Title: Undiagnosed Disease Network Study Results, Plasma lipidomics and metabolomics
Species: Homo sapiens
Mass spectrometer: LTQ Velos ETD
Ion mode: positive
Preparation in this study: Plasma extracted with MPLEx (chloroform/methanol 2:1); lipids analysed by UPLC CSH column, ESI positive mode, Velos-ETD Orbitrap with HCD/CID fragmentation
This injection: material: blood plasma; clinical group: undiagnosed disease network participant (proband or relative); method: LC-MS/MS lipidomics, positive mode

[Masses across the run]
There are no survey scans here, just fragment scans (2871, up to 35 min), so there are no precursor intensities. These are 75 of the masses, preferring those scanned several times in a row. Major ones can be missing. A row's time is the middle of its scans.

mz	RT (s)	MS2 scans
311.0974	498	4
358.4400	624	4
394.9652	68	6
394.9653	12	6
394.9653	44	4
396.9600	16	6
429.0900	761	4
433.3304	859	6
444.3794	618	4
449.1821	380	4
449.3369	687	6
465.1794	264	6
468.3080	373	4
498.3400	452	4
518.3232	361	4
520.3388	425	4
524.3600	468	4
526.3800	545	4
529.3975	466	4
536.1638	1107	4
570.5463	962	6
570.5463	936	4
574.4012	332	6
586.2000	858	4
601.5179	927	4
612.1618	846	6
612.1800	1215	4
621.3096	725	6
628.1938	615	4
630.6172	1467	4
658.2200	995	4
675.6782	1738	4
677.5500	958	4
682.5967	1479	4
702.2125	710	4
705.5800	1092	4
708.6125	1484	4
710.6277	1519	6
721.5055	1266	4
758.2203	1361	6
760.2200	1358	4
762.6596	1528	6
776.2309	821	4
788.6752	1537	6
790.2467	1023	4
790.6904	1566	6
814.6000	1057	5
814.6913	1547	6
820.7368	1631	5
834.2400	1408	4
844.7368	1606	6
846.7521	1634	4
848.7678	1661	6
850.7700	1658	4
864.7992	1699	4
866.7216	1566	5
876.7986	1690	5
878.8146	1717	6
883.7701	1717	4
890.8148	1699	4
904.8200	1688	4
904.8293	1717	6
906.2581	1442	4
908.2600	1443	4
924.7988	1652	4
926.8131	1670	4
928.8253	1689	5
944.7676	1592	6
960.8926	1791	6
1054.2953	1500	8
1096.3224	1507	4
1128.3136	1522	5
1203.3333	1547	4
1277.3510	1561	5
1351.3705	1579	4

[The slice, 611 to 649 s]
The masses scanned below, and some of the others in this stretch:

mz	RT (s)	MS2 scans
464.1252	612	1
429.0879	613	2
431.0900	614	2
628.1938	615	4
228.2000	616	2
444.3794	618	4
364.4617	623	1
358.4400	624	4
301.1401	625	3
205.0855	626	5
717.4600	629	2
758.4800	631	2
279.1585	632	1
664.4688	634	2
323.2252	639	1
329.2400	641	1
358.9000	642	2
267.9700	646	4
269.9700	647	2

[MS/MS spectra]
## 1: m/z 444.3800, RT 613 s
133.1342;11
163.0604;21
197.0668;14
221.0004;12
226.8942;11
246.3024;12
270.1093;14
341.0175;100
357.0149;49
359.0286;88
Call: Likely siloxane background ion. (p = 0.95)

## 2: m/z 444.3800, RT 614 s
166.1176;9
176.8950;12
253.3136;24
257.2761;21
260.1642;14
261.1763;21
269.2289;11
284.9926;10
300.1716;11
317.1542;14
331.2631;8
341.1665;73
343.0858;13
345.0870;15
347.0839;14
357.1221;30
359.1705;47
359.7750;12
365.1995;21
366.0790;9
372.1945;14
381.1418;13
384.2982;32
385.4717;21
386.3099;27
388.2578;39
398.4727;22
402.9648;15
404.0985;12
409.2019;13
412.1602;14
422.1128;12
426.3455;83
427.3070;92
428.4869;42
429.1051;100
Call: Likely siloxane background ion. A better scan would help confirm this. (p = 0.93)

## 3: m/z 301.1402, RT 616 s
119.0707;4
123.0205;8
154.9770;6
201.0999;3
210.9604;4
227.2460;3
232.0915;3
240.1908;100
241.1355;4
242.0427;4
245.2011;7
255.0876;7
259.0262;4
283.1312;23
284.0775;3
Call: The ion is C16H22NaO4+. Another ion of the same compound would help confirm this. Some main peaks are unassigned, so the spectrum may be mixed.

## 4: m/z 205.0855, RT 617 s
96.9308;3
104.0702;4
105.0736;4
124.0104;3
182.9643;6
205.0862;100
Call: Tentative composition C12H13O3+. A better scan would help confirm this.

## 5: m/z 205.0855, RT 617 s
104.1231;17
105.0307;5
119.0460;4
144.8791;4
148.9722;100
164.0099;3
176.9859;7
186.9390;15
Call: Tentative composition C12H13O3+. A better scan would help confirm this. Some main peaks are unassigned, so the spectrum may be mixed.

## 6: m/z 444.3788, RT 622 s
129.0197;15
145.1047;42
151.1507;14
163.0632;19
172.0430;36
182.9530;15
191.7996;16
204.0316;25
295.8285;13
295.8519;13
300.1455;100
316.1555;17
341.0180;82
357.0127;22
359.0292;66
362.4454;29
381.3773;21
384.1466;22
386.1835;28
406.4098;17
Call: Likely siloxane background ion. A better scan would help confirm this. (p = 0.93)

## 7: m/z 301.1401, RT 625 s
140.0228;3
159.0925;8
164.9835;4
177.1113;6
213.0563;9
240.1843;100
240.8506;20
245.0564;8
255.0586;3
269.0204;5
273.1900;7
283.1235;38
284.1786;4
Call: The ion is C16H22NaO4+. Another ion of the same compound would help confirm this. Some main peaks are unassigned, so the spectrum may be mixed.

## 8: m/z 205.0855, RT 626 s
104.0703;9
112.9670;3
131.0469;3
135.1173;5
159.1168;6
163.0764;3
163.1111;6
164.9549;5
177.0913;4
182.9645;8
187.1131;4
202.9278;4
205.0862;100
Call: Tentative composition C12H13O3+. A better scan would help confirm this.

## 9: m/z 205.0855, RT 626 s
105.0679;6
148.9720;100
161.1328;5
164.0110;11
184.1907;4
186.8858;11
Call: Tentative composition C12H13O3+. A better scan would help confirm this. Some main peaks are unassigned, so the spectrum may be mixed.

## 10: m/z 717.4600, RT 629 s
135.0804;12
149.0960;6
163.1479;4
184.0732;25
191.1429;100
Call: [M+NH4]+ of C42H57N3O6, probably Antioxidant TH-1790, Cc1cc(C(C)(C)C)c(O)c(C)c1Cn1c(=O)n(Cc2c(C)cc(C(C)(C)C)c(O)c2C)c(=O)n(Cc2c(C)cc(C(C)(C)C)c(O)c2C)c1=O. (p = 0.81).
Structure candidates for C42H57N3O6 [M+NH4]+, most likely first:
- Antioxidant TH-1790, Cc1cc(C(C)(C)C)c(O)c(C)c1Cn1c(=O)n(Cc2c(C)cc(C(C)(C)C)c(O)c2C)c(=O)n(Cc2c(C)cc(C(C)(C)C)c(O)c2C)c1=O 0.81
- something else 0.19
Fragment ions:
- 191.1429 C13H19O+ (*Cc1c(C)cc(C(C)(C)C)c(O)c1C)
- 149.0960 C10H13O+
- 135.0804 C9H11O+

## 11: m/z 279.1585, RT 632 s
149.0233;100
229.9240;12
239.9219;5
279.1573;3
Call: C16H23O4+; most likely C16H22O4 as [M+H]+. No structure assigned. (p = 0.92). Class: Benzene and substituted derivatives.
Fragment ions:
- 279.1573 C16H23O4+ (precursor)
- 149.0233 C8H5O3+

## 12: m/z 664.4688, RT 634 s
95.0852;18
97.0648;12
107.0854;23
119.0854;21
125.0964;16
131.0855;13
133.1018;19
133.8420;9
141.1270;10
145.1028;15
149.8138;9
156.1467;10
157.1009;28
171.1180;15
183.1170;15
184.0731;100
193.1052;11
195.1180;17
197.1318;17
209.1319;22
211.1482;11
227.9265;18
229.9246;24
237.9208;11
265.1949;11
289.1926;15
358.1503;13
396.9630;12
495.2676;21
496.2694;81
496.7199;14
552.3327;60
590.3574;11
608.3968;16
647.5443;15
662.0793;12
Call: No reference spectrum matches. No confident formula. By mass alone: 157.1009 C12H13+, 141.1270 C9H17O+, 131.0855 C10H11+, 125.0964 C8H13O+, 119.0854 C9H11+, 107.0854 C8H11+, 97.0648 C6H9O+, 95.0852 C7H11+.

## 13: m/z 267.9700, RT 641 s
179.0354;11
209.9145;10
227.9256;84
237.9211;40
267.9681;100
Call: Likely inorganic or metal-containing ion. (p = 0.80)

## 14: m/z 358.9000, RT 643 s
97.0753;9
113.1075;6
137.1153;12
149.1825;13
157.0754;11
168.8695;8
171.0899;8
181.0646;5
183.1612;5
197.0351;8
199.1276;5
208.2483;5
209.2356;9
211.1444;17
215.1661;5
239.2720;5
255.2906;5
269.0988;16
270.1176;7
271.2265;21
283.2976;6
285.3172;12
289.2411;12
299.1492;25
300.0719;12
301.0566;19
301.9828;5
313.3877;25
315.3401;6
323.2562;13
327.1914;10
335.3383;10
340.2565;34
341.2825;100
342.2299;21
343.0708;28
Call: Likely inorganic or metal-containing ion. A better scan would help confirm this. (p = 0.75)

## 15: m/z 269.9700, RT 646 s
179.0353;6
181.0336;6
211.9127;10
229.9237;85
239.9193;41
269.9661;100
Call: Likely inorganic or metal-containing ion. (p = 0.80)

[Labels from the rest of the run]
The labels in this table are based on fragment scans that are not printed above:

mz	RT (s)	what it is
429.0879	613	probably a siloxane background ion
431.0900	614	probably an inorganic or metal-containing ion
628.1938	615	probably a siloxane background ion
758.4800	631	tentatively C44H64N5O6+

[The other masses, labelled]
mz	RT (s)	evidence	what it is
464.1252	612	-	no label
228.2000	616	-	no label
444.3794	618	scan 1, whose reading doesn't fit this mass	no label
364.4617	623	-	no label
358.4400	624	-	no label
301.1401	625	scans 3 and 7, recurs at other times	probably C16H22NaO4+ (the spectrum may be mixed) (perhaps background, or a peak's tail)
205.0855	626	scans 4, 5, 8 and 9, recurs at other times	tentatively C12H13O3+ (perhaps background, or a peak's tail)
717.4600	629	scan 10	likely Antioxidant TH-1790, C42H57N3O6 [M+NH4]+, usually a lab contaminant
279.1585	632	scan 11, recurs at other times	probably C16H22O4 [M+H]+ (perhaps background, or a peak's tail)
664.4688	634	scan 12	no label
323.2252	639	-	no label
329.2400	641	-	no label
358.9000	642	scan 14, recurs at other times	probably an inorganic or metal-containing ion (perhaps background, or a peak's tail)
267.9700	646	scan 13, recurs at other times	probably an inorganic or metal-containing ion (perhaps background, or a peak's tail)
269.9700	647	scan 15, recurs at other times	probably an inorganic or metal-containing ion (perhaps background, or a peak's tail)